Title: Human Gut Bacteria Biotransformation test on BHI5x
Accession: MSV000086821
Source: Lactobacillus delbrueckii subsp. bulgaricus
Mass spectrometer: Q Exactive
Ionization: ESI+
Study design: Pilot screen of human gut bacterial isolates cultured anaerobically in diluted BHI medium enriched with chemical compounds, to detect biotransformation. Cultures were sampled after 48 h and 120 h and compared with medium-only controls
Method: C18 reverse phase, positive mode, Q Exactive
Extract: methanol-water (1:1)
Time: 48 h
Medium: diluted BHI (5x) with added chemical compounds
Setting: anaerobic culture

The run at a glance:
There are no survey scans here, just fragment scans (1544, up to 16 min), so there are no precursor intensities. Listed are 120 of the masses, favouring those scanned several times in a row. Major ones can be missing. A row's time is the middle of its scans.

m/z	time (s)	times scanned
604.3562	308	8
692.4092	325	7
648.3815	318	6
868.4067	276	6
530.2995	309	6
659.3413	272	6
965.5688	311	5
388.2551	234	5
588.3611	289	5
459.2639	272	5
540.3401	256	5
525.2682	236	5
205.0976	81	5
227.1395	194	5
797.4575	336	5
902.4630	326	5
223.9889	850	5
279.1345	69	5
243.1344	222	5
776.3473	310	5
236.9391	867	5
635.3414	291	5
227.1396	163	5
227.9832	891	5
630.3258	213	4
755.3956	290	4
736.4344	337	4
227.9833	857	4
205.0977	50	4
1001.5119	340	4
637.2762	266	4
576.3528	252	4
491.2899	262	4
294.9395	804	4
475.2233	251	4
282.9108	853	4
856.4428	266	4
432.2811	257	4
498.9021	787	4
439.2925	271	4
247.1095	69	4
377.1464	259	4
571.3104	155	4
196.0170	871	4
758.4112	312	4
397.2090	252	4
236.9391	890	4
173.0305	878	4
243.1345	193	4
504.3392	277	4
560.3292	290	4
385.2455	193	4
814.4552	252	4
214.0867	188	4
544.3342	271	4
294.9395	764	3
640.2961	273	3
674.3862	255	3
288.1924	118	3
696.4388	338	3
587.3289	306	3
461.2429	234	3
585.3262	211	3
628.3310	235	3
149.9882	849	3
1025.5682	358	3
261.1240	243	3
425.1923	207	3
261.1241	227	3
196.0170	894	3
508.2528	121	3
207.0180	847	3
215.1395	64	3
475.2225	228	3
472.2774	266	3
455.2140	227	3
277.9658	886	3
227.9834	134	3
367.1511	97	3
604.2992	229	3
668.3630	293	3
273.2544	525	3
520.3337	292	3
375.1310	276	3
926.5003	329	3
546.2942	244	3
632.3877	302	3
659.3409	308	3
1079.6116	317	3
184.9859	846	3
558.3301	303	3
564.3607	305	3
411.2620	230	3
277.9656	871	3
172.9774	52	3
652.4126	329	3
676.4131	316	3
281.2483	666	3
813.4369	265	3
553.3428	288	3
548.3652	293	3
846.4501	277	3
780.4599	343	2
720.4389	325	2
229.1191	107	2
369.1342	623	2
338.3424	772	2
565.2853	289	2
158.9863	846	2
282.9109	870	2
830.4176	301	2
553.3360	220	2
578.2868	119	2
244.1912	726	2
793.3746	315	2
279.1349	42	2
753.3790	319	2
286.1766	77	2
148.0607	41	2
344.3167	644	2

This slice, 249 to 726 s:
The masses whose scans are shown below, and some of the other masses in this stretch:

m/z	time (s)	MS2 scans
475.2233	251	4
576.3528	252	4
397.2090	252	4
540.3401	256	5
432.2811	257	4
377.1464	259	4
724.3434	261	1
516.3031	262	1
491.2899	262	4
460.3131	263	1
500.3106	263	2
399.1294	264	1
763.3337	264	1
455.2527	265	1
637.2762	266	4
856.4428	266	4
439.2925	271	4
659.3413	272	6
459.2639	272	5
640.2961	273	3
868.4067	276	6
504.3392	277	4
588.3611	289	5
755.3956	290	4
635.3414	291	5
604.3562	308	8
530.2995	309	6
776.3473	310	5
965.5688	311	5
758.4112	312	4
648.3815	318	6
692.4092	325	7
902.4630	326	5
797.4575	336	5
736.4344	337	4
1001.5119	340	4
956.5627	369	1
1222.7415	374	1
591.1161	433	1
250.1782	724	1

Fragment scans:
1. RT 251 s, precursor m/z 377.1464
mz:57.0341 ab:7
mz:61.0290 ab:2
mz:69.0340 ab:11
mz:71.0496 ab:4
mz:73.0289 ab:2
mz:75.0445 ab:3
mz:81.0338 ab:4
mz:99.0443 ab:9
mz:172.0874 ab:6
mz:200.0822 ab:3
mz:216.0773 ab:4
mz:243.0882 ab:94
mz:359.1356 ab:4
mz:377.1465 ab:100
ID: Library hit: Riboflavin; C17H20N4O6; [M+H]+; OC(Cn1c2nc(=O)nc(O)c-2nc2cc(C)c(C)cc21)C(O)C(O)CO.
Peak formulas, by exact mass:
m/z 377.1465 C17H21N4O6+ precursor
m/z 359.1356 C17H19N4O5+ (H2O lost)
m/z 243.0882 C12H11N4O2+ from *n1c2nc(=O)nc(O)c-2nc2cc(C)c(C)cc21
m/z 216.0773 C11H10N3O2+
m/z 200.0822 C11H10N3O+
m/z 172.0874 C10H10N3+
m/z 99.0443 C5H7O2+
m/z 81.0338 C5H5O+
m/z 75.0445 C3H7O2+
m/z 73.0289 C3H5O2+
m/z 71.0496 C4H7O+
m/z 69.0340 C4H5O+
m/z 61.0290 C2H5O2+
m/z 57.0341 C3H5O+

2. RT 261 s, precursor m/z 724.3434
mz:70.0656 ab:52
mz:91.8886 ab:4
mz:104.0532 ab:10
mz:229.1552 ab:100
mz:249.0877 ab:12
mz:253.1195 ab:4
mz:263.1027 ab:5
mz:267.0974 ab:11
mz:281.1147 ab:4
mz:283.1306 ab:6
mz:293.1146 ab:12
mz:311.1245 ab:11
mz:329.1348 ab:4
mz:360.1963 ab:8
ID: Tentative formulas, best first: C36H51N3NaO11+, score 0.53. The first would be C36H51N3O11 as [M+Na]+. Assuming C36H51N3NaO11+: fragment formulas: 360.1963 C24H26NO2+, 329.1348 C14H21N2O7+, 311.1245 C14H19N2O6+, 283.1306 C16H20NaO3+, 267.0974 C12H15N2O5+, 263.1027 C13H15N2O4+, 249.0877 C12H13N2O4+, 229.1552 C11H21N2O3+, 70.0656 C4H8N+. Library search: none.

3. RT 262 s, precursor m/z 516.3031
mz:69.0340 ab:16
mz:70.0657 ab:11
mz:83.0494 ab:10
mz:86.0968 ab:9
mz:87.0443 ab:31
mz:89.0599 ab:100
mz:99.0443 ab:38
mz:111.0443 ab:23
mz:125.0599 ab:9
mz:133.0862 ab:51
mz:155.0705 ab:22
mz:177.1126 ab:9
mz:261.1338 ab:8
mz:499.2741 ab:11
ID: Best ion formula, uncertain: C22H46NO12+.
Chance of each structure for C22H42O12 [M+NH4]+:
OCCOCCOCCOCCOC1COC2C(OCCOCCOCCOCCO)COC12: 28%
O=C(CCCCC(=O)OCCOCCOCCOCCO)OCCOCCOCCOCCO: 6%
OCCOCCOCCOCCOCCOC1COC2C(OCCOCCOCCO)COC12 (in silico): 3%
not listed: 63%
Peak formulas, by exact mass:
m/z 499.2741 C22H43O12+ (NH3 lost)
m/z 261.1338 C12H21O6+
m/z 177.1126 C8H17O4+
m/z 155.0705 C8H11O3+
m/z 133.0862 C6H13O3+
m/z 125.0599 C7H9O2+
m/z 111.0443 C6H7O2+
m/z 99.0443 C5H7O2+
m/z 89.0599 C4H9O2+
m/z 87.0443 C4H7O2+
m/z 83.0494 C5H7O+
m/z 69.0340 C4H5O+

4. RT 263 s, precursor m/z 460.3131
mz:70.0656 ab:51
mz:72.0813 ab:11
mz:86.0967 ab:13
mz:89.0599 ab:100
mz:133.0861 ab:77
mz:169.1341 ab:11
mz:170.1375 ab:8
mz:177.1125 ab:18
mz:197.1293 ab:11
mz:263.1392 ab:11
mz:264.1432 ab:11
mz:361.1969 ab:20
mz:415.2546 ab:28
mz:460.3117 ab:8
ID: Best ion formula, uncertain: C20H46NO10+.
Peak formulas, by exact mass:
m/z 460.3117 C20H46NO10+ precursor
m/z 415.2546 C18H39O10+ (C2H7N lost)
m/z 177.1125 C8H17O4+
m/z 133.0861 C6H13O3+
m/z 89.0599 C4H9O2+

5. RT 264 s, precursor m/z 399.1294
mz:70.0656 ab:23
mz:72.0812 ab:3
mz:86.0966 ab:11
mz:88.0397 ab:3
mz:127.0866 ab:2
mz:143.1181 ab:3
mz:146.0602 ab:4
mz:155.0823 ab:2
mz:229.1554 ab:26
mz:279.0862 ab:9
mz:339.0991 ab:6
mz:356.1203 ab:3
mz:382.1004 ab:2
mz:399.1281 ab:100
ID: This mass peaks at the same time as that of scan 1, and together they fit one molecule, C17H20N4O6, as [M+H]+ there and [M+Na]+ here. The ion is then C17H20N4NaO6+.
Peak formulas, by exact mass:
m/z 399.1281 C17H20N4NaO6+ precursor
m/z 382.1004 C17H17N3NaO6+ (NH3 lost)
m/z 155.0823 C7H11N2O2+
m/z 146.0602 C9H8NO+
m/z 143.1181 C7H15N2O+
m/z 127.0866 C6H11N2O+
m/z 88.0397 C3H6NO2+
m/z 86.0966 C5H12N+
m/z 72.0812 C4H10N+
m/z 70.0656 C4H8N+

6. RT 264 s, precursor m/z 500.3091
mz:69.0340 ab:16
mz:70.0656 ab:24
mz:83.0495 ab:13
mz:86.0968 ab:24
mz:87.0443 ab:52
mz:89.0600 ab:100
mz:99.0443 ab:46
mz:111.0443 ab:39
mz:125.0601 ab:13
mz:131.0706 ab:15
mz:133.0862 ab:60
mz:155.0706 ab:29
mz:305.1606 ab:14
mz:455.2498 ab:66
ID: Best ion formula, uncertain: C22H46NO11+.
Peak formulas, by exact mass:
m/z 455.2498 C20H39O11+ (C2H7N lost)
m/z 155.0706 C8H11O3+
m/z 133.0862 C6H13O3+
m/z 131.0706 C6H11O3+
m/z 125.0601 C7H9O2+
m/z 111.0443 C6H7O2+
m/z 99.0443 C5H7O2+
m/z 89.0600 C4H9O2+
m/z 87.0443 C4H7O2+
m/z 83.0495 C5H7O+
m/z 69.0340 C4H5O+

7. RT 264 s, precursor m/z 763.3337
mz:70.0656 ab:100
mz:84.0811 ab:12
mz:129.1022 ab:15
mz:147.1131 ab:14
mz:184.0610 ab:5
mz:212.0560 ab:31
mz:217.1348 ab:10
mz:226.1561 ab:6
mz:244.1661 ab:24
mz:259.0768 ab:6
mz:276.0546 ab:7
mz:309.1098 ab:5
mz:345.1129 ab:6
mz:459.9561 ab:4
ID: Ion C35H51N6O11S+, likely [M+H]+ of C35H50N6O11S; structure open.
Peak formulas, by exact mass:
m/z 309.1098 C15H13N6O2+
m/z 244.1661 C11H22N3O3+
m/z 226.1561 C11H20N3O2+
m/z 217.1348 C13H17N2O+
m/z 212.0560 C9H10NO5+
m/z 184.0610 C8H10NO4+
m/z 147.1131 C6H15N2O2+
m/z 129.1022 C6H13N2O+
m/z 84.0811 C5H10N+
m/z 70.0656 C4H8N+

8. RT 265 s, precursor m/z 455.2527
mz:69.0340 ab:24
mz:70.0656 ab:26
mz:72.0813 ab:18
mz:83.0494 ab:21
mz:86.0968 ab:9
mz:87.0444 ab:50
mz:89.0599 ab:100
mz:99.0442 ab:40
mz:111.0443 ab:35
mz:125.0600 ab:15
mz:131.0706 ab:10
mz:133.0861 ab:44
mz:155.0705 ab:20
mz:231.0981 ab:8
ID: Low-mass fragments fit 155.0705 C8H11O3+, 133.0861 C6H13O3+, 131.0706 C6H11O3+, 125.0600 C7H9O2+, 111.0443 C6H7O2+, 99.0442 C5H7O2+, 89.0599 C4H9O2+, 87.0444 C4H7O2+, 86.0968 C5H12N+, 83.0494 C5H7O+, 72.0813 C4H10N+, 70.0656 C4H8N+, 69.0340 C4H5O+. Possible markers: 133.0861 (polyethylene glycol unit), 89.0599 (polyethylene glycol unit), 70.0656 (proline immonium). Tentative formulas, best first: C24H36N2NaO5+, score 0.11. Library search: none.

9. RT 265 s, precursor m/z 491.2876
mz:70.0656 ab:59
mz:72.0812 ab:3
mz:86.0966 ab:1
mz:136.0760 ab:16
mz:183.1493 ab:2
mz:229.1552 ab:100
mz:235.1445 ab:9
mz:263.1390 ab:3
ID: Best ion formula, uncertain: C25H39N4O6+.
Peak formulas, by exact mass:
m/z 235.1445 C13H19N2O2+
m/z 229.1552 C11H21N2O3+
m/z 136.0760 C8H10NO+
m/z 70.0656 C4H8N+

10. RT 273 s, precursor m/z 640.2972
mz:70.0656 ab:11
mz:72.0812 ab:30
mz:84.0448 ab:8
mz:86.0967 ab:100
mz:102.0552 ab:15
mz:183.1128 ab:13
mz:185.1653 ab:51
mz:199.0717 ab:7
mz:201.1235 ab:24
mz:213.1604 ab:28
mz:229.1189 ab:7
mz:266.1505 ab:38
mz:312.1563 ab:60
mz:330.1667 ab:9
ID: Ion C25H47N5O12P+, likely [M+H]+ of C25H46N5O12P; structure open.
Peak formulas, by exact mass:
m/z 330.1667 C14H24N3O6+
m/z 312.1563 C14H22N3O5+
m/z 266.1505 C13H20N3O3+
m/z 229.1189 C10H17N2O4+
m/z 213.1604 C11H21N2O2+
m/z 201.1235 C9H17N2O3+
m/z 199.0717 C8H11N2O4+
m/z 185.1653 C10H21N2O+
m/z 183.1128 C9H15N2O2+
m/z 102.0552 C4H8NO2+
m/z 86.0967 C5H12N+
m/z 84.0448 C4H6NO+
m/z 72.0812 C4H10N+
m/z 70.0656 C4H8N+

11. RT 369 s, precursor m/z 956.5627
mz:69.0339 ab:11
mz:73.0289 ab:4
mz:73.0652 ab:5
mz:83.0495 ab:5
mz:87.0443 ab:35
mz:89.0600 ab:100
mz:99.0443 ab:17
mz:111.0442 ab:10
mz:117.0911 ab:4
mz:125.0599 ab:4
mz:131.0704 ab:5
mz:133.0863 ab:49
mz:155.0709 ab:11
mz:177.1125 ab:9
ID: Best ion formula, uncertain: C42H86NO22+.
Chance of each structure for C42H82O22 [M+NH4]+:
OCCOCCOCCOCCOCCOCCOCCOCCOCCOC1COC2C(OCCOCCOCCOCCOCCOCCOCCOCCOCCO)COC12 (in silico): 11%
not listed: 89%
Peak formulas, by exact mass:
m/z 177.1125 C8H17O4+
m/z 155.0709 C8H11O3+
m/z 133.0863 C6H13O3+
m/z 131.0704 C6H11O3+
m/z 111.0442 C6H7O2+
m/z 99.0443 C5H7O2+
m/z 89.0600 C4H9O2+
m/z 87.0443 C4H7O2+
m/z 83.0495 C5H7O+
m/z 73.0652 C4H9O+
m/z 69.0339 C4H5O+

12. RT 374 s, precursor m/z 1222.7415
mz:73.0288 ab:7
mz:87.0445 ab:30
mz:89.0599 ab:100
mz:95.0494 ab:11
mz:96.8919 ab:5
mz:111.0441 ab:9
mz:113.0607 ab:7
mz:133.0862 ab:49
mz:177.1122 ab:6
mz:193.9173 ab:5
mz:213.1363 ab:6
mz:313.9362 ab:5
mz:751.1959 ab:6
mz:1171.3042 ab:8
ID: Low-mass fragments fit 133.0862 C6H13O3+, 111.0441 C6H7O2+, 95.0494 C6H7O+, 89.0599 C4H9O2+, 87.0445 C4H7O2+, 73.0288 C3H5O2+. Possible markers: 133.0862 (polyethylene glycol unit), 89.0599 (polyethylene glycol unit). No confident formula. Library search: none.

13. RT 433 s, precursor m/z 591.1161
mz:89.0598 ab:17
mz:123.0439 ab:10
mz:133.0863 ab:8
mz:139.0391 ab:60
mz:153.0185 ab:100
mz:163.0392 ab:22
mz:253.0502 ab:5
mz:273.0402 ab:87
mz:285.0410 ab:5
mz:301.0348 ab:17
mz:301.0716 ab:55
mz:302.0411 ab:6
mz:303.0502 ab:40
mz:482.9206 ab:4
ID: Ion C30H23O13+, likely [M+H]+ of C30H22O13; structure open. Likely class: Flavonoids.
Chance of each structure for C30H22O13 [M+H]+:
O=C1c2c(O)cc(O)cc2OC2(c3ccc(O)c(O)c3)Oc3ccc(C4Oc5cc(O)cc(O)c5CC4O)cc3OC12O: 19%
O=C1c2c(O)cc(O)cc2OC2(c3ccc(O)c(O)c3)Oc3cc(C4Oc5cc(O)cc(O)c5CC4O)ccc3OC12O: 18%
not listed: 63%
Peak formulas, by exact mass:
m/z 303.0502 C15H11O7+
m/z 301.0716 C16H13O6+
m/z 301.0348 C15H9O7+
m/z 273.0402 C14H9O6+
m/z 253.0502 C15H9O4+
m/z 163.0392 C9H7O3+
m/z 153.0185 C7H5O4+
m/z 139.0391 C7H7O3+
m/z 123.0439 C7H7O2+
m/z 89.0598 C4H9O2+

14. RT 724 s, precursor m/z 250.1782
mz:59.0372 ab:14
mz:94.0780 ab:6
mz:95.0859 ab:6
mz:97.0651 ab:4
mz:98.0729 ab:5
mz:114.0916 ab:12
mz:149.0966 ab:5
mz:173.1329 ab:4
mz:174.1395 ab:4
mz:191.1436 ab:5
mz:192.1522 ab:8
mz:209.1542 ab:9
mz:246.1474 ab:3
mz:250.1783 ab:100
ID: [M+Na]+ of C13H25NO2; a weak lead is 13-aminotridec-8-enoic acid, NCCCCC=CCCCCCCC(=O)O or something close to it. Likely class: Fatty Acyls. Another ion of the same compound would help confirm this.
Peak formulas, by exact mass:
m/z 250.1783 C13H25NNaO2+ precursor
m/z 209.1542 C13H21O2+
m/z 191.1436 C13H19O+
m/z 173.1329 C13H17+
m/z 149.0966 C10H13O+
m/z 114.0916 C6H12NO+
m/z 97.0651 C6H9O+
m/z 95.0859 C7H11+

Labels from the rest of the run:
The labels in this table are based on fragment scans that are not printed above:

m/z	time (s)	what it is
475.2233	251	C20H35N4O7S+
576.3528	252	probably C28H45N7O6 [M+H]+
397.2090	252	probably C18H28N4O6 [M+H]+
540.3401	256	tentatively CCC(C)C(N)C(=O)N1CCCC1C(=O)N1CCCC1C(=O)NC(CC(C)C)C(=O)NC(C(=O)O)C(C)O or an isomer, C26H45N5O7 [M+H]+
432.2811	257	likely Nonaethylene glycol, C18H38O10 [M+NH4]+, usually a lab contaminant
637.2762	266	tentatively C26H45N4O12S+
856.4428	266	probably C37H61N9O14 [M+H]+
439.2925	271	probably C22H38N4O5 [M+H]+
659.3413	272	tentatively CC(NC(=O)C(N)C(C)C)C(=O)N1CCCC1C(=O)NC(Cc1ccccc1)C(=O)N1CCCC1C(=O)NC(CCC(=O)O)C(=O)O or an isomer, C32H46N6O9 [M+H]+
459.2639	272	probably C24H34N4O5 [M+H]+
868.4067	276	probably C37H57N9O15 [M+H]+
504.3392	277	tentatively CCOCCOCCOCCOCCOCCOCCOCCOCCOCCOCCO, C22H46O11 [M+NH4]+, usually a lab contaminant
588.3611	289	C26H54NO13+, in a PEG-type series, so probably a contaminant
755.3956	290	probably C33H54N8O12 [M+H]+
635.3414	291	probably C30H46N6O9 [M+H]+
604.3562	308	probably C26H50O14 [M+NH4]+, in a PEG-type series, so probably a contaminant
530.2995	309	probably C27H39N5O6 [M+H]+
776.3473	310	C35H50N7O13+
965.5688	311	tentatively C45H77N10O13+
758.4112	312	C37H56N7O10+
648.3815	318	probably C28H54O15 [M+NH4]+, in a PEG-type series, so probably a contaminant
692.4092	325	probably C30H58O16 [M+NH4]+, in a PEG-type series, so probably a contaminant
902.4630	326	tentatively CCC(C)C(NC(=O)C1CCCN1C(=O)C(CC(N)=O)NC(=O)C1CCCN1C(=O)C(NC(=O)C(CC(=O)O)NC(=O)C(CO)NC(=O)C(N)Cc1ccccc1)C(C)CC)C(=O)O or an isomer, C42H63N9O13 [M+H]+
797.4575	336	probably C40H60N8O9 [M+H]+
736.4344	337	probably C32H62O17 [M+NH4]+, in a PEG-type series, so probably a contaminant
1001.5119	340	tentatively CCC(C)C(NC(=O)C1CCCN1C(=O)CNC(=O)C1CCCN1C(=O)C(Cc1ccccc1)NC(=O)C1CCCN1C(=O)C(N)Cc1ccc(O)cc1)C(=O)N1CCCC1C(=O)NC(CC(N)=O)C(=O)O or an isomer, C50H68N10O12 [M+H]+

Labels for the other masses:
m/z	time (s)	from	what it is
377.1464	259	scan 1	putatively Riboflavin, C17H20N4O6 [M+H]+
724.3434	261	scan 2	unlabelled
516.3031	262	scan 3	tentatively C22H46NO12+, in a PEG-type series, so probably a contaminant
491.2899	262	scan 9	tentatively C25H39N4O6+
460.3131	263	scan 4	tentatively C20H46NO10+, in a PEG-type series, so probably a contaminant
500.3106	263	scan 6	tentatively C22H46NO11+, in a PEG-type series, so probably a contaminant
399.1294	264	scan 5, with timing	probably [M+Na]+ of the molecule that gives 377.1464 (putatively Riboflavin)
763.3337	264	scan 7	probably C35H50N6O11S [M+H]+
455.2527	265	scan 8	unlabelled
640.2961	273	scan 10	probably C25H46N5O12P [M+H]+
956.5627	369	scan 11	tentatively C42H86NO22+, in a PEG-type series, so probably a contaminant
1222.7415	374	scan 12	unlabelled
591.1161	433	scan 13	probably C30H22O13 [M+H]+
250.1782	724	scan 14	tentatively 13-aminotridec-8-enoic acid or an isomer, C13H25NO2 [M+Na]+

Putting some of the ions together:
- At 259 s, 2 masses probably come from one molecule, putatively Riboflavin (C17H20N4O6): 377.1464 [M+H]+ and 399.1294 [M+Na]+.